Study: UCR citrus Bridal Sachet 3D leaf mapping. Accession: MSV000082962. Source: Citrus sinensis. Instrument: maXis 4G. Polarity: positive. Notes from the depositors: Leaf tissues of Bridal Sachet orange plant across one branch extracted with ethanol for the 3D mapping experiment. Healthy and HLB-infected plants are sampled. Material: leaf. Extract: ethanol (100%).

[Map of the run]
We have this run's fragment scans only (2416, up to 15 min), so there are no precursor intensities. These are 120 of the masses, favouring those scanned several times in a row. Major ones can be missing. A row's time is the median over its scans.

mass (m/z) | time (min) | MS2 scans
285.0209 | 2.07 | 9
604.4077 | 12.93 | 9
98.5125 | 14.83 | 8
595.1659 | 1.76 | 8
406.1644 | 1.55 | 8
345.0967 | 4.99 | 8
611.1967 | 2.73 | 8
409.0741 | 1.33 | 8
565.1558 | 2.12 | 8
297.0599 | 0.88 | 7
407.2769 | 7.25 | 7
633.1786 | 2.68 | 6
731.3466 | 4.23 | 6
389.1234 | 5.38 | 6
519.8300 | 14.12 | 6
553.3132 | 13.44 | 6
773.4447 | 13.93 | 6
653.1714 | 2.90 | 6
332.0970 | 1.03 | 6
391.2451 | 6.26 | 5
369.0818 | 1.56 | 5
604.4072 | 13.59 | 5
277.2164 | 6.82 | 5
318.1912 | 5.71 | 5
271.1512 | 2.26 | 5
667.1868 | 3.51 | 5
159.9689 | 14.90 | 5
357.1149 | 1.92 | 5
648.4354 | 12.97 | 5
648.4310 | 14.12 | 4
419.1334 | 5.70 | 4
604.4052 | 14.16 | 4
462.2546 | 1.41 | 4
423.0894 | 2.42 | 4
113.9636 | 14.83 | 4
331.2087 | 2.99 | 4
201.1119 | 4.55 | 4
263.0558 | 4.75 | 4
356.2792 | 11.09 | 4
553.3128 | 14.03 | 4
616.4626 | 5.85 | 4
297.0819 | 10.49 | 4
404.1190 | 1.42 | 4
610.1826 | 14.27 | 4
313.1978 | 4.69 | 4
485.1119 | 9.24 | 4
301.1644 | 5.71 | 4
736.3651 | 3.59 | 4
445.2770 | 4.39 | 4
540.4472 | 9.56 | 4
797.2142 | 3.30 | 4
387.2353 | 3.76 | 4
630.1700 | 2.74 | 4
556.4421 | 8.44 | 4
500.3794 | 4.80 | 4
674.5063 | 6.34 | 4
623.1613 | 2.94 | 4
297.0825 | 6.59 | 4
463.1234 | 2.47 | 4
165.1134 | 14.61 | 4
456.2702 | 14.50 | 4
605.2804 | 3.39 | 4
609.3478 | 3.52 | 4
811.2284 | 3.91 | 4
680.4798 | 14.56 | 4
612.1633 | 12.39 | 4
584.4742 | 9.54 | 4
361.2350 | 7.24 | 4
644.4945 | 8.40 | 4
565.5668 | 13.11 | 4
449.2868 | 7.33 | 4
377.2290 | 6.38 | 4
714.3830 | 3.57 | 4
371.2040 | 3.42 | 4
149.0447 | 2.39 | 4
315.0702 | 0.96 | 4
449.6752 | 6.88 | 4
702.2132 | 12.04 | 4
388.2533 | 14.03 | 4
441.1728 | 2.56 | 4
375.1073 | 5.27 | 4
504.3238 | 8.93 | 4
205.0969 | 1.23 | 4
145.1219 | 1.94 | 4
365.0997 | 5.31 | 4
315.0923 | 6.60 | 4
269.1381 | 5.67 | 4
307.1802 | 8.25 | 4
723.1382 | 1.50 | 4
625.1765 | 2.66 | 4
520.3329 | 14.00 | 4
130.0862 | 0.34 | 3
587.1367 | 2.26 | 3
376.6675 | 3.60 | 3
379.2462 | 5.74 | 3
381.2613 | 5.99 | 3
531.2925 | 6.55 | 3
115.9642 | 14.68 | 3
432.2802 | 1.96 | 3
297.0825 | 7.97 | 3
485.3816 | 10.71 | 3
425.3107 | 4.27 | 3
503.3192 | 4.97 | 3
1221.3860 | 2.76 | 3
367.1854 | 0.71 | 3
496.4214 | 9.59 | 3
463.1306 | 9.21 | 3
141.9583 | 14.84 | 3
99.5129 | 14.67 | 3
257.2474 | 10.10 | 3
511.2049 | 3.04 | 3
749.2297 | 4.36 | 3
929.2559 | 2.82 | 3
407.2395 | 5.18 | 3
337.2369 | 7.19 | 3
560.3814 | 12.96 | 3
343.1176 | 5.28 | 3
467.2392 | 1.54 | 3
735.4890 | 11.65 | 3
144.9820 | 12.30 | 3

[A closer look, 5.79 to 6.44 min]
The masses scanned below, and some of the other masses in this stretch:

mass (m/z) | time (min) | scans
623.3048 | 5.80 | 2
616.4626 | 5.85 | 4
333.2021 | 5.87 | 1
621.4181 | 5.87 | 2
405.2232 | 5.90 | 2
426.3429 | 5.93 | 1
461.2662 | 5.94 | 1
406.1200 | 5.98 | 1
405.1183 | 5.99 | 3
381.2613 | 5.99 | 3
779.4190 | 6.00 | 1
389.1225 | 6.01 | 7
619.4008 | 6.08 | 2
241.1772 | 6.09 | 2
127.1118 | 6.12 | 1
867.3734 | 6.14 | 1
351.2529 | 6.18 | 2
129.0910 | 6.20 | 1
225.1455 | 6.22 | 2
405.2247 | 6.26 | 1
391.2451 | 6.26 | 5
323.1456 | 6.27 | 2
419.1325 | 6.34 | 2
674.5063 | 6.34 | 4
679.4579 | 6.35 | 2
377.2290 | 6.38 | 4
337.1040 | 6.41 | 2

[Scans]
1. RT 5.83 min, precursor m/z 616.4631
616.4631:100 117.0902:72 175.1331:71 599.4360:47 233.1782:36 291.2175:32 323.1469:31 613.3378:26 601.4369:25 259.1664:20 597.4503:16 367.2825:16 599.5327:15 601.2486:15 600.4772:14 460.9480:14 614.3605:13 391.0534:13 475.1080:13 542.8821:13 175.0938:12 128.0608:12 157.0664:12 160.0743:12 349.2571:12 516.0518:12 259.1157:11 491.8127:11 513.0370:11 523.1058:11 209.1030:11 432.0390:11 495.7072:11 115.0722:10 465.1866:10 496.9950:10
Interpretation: Best ion formula, uncertain: C30H66NO11+. A better scan would help confirm this.

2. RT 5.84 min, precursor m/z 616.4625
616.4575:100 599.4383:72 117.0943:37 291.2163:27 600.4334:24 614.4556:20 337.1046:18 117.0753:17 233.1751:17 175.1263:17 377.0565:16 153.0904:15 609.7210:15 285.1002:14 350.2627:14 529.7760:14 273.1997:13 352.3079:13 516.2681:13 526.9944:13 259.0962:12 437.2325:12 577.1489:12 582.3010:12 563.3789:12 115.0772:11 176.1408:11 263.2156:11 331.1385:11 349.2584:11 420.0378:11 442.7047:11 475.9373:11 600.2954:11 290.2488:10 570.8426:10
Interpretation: Best ion formula, uncertain: C30H66NO11+. A better scan would help confirm this.

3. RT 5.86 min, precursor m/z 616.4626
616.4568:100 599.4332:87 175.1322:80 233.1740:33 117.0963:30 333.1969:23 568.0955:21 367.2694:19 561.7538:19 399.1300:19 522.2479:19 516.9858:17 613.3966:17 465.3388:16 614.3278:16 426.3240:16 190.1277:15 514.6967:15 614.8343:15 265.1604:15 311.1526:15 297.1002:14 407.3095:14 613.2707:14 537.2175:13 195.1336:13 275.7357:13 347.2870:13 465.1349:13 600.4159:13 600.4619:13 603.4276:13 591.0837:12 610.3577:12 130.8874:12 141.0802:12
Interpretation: Best ion formula, uncertain: C30H66NO11+. A better scan would help confirm this. Some main peaks are unassigned, so the spectrum may be mixed.

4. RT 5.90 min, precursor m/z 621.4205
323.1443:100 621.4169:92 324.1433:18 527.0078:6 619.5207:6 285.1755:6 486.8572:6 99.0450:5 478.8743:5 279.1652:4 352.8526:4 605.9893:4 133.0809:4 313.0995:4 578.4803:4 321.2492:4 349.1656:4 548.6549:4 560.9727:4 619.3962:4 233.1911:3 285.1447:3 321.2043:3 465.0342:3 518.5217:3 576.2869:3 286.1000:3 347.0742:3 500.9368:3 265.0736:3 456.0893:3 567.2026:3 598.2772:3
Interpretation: [M+Na]+ of C30H62O11; best candidate, uncertain: PPG (10), CC(O)COC(C)COC(C)COC(C)COC(C)COC(C)COC(C)COC(C)COC(C)COC(C)CO. Another ion of the same compound would help confirm this. Confidence 0.53.
Fragment ions:
  621.4169 C30H62NaO11+ (precursor)
  99.0450 C5H7O2+

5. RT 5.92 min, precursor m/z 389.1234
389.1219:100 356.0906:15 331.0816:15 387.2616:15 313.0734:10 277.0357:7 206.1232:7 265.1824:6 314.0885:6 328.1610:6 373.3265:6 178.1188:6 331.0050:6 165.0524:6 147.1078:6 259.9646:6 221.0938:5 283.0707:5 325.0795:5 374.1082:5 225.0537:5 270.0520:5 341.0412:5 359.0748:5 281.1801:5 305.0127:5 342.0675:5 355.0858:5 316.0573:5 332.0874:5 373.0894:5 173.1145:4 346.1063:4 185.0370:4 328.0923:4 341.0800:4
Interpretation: [M+H]+ of C20H20O8; a weak lead is Artemetin, COc1ccc(-c2oc3cc(OC)c(OC)c(O)c3c(=O)c2OC)cc1OC or something close to it.

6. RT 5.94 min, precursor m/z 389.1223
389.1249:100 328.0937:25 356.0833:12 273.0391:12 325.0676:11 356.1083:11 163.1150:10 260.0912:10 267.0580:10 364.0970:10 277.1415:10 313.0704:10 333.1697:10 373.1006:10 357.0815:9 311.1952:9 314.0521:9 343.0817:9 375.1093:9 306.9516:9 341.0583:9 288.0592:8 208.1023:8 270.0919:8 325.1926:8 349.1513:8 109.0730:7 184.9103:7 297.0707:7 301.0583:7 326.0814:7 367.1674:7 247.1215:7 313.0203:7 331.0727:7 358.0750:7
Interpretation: [M+H]+ of C20H20O8; best candidate, uncertain: Artemetin, COc1ccc(-c2oc3cc(OC)c(OC)c(O)c3c(=O)c2OC)cc1OC.

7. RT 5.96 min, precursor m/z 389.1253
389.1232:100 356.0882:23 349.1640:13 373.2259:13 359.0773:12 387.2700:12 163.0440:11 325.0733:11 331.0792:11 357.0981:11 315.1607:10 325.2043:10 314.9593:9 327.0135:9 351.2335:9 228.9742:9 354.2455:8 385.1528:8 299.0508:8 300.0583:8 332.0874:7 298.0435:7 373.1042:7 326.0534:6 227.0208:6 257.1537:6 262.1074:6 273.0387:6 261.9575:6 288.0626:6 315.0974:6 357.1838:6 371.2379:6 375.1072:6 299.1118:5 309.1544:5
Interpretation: Composition C20H21O8+; not identified further. A better scan would help confirm this.

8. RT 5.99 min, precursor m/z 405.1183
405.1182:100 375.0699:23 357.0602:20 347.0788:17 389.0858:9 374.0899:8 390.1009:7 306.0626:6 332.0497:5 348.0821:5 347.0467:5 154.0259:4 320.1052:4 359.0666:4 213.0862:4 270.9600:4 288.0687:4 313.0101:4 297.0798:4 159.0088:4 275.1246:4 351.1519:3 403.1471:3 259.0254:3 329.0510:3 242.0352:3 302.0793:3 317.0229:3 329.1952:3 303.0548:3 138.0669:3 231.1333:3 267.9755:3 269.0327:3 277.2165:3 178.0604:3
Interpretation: Ion C20H21O9+, likely [M+H]+ of C20H20O9; structure open.

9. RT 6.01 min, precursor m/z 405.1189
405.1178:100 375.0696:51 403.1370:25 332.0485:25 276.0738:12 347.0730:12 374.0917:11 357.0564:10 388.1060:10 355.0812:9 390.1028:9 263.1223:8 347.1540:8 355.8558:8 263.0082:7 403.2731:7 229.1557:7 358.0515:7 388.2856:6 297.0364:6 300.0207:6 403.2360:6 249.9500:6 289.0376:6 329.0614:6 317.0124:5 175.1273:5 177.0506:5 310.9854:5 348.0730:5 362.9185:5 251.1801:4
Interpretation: Ion C20H21O9+, likely [M+H]+ of C20H20O9; structure open.

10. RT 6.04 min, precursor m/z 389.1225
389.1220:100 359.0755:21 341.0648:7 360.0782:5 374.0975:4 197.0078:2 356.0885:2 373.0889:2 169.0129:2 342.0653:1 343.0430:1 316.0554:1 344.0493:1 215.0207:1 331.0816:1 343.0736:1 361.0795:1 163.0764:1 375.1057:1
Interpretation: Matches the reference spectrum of 5-Demethylnobiletin. Formula C20H20O8, ion [M+H]+, structure COc1ccc(-c2cc(=O)c3c(O)c(OC)c(OC)c(OC)c3o2)cc1OC.
Fragment ions:
  389.1220 C20H21O8+ (precursor)
  373.0889 C19H17O8+ (loss of CH4)
  359.0755 C18H15O8+ (loss of C2H6)
  341.0648 C18H13O7+
  331.0816 C17H15O7+ (loss of C3H6O)
  197.0078 C8H5O6+
  169.0129 C7H5O5+

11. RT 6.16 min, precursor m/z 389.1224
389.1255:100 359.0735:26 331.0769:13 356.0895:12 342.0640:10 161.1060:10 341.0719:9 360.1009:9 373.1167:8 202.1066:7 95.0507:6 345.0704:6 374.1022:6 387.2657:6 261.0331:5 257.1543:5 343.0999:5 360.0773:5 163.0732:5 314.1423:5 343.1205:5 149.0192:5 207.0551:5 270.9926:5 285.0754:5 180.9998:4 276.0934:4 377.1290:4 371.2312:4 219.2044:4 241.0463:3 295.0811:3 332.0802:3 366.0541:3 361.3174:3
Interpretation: Ion C20H21O8+, likely [M+H]+ of C20H20O8; structure open.

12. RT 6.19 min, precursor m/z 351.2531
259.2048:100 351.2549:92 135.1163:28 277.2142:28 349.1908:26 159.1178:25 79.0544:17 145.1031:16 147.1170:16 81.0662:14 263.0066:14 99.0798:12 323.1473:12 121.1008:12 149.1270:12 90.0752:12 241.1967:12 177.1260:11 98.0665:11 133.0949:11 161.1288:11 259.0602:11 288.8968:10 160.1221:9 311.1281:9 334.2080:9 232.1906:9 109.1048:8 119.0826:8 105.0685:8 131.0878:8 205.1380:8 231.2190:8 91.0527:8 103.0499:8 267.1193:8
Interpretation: Composition C21H35O4+; not identified further. Confidence 0.92.
Fragment ions:
  351.2549 C21H35O4+ (precursor)
  277.2142 C18H29O2+ (loss of C3H6O2)
  259.2048 C18H27O+ (loss of C3H8O3)
  177.1260 C12H17O+
  147.1170 C11H15+
  135.1163 C10H15+
  121.1008 C9H13+
  105.0685 C8H9+
  99.0798 C6H11O+
  91.0527 C7H7+
  79.0544 C6H7+

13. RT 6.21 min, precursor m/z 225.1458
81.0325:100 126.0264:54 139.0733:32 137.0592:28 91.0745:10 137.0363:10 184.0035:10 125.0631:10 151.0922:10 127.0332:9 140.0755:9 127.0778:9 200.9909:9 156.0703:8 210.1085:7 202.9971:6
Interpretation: Ion C11H22NaO3+, likely [M+Na]+ of C11H22O3; structure open. Another ion of the same compound would help confirm this. Confidence 0.91.
Fragment ions:
  91.0745 C4H11O2+
  81.0325 C5H5O+

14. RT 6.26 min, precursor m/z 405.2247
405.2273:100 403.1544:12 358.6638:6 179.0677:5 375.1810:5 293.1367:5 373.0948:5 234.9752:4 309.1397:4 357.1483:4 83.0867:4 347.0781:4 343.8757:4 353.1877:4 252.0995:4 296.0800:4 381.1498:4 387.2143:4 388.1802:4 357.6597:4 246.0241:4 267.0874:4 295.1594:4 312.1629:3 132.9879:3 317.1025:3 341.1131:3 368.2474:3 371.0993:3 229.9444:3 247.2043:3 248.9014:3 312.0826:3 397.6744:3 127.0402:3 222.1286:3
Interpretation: Precursor loses H2O to 387.2143. Fragments with one fitting formula: 83.0867 C6H11+. No formula scored well. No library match.

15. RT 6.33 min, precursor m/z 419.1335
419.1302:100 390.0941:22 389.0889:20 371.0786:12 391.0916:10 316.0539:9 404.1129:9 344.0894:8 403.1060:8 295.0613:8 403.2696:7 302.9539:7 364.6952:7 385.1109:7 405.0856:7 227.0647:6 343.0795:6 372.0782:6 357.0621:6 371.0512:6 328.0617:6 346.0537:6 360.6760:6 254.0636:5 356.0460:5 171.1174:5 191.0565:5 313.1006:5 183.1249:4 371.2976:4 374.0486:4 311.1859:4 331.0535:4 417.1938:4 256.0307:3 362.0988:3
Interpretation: Ion C21H23O9+, likely [M+H]+ of C21H22O9; structure open.

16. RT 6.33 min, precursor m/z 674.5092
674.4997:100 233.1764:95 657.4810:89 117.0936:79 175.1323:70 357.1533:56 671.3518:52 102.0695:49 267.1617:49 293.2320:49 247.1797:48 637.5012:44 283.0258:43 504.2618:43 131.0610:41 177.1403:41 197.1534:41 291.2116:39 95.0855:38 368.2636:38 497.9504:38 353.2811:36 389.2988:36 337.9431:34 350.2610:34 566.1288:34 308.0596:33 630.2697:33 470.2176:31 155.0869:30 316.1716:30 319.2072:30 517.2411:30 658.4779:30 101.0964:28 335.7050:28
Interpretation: Best ion formula, uncertain: C33H72NO12+. Another ion of the same compound would help confirm this.

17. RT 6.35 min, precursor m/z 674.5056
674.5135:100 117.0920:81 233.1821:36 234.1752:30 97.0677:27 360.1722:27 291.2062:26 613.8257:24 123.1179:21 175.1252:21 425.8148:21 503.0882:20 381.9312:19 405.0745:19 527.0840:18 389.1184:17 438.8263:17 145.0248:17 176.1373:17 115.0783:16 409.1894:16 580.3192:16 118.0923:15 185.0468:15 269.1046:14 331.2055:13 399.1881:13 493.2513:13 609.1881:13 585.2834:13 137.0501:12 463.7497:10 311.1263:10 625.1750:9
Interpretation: Fragments with one fitting formula: 123.1179 C9H15+, 117.0920 C6H13O2+. No formula scored well. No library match.

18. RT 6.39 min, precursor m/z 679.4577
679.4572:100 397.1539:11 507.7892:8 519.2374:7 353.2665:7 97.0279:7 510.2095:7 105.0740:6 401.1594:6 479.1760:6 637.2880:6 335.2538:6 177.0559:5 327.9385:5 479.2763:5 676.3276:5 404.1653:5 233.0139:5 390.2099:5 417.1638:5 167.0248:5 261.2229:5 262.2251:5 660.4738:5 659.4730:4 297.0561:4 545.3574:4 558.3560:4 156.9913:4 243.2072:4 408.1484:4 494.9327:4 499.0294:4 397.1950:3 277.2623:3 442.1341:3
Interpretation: Best ion formula, uncertain: C33H68NaO12+. Another ion of the same compound would help confirm this.

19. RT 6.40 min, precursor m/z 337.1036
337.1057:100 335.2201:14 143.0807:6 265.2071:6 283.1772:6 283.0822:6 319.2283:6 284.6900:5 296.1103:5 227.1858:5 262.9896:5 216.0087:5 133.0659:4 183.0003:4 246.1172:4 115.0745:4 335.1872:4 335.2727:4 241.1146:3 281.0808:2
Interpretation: Best ion formula, uncertain: C18H18NaO5+. Another ion of the same compound would help confirm this.

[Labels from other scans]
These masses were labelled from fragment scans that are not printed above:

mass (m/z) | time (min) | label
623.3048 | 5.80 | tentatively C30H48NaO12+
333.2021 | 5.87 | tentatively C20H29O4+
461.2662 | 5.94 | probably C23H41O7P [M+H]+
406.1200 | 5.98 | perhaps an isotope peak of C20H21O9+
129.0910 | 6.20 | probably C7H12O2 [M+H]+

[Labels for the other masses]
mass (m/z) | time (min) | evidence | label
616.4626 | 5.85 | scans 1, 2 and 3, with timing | probably [M+NH4]+ of the molecule that gives 621.4181 (tentatively PPG (10)), usually a lab contaminant
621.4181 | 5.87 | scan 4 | tentatively PPG (10), C30H62O11 [M+Na]+, usually a lab contaminant
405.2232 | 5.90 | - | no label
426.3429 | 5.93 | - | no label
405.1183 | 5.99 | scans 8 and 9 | probably C20H20O9 [M+H]+
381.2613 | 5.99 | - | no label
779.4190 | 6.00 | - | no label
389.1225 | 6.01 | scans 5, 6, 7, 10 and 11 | putatively 5-Demethylnobiletin, C20H20O8 [M+H]+
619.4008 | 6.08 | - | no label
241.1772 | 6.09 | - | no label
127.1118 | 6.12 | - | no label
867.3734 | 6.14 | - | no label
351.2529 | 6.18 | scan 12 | C21H35O4+
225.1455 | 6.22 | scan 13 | probably C11H22O3 [M+Na]+
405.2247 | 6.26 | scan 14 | no label
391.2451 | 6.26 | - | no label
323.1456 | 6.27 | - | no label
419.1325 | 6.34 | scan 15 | probably C21H22O9 [M+H]+
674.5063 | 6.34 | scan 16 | tentatively C33H72NO12+
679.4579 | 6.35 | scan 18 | tentatively C33H68NaO12+
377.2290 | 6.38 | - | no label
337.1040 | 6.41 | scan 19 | tentatively C18H18NaO5+

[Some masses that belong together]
- At 5.87 min, 2 masses probably come from one molecule, tentatively PPG (10) (C30H62O11), usually a lab contaminant: 621.4181 [M+Na]+ and 616.4626 [M+NH4]+.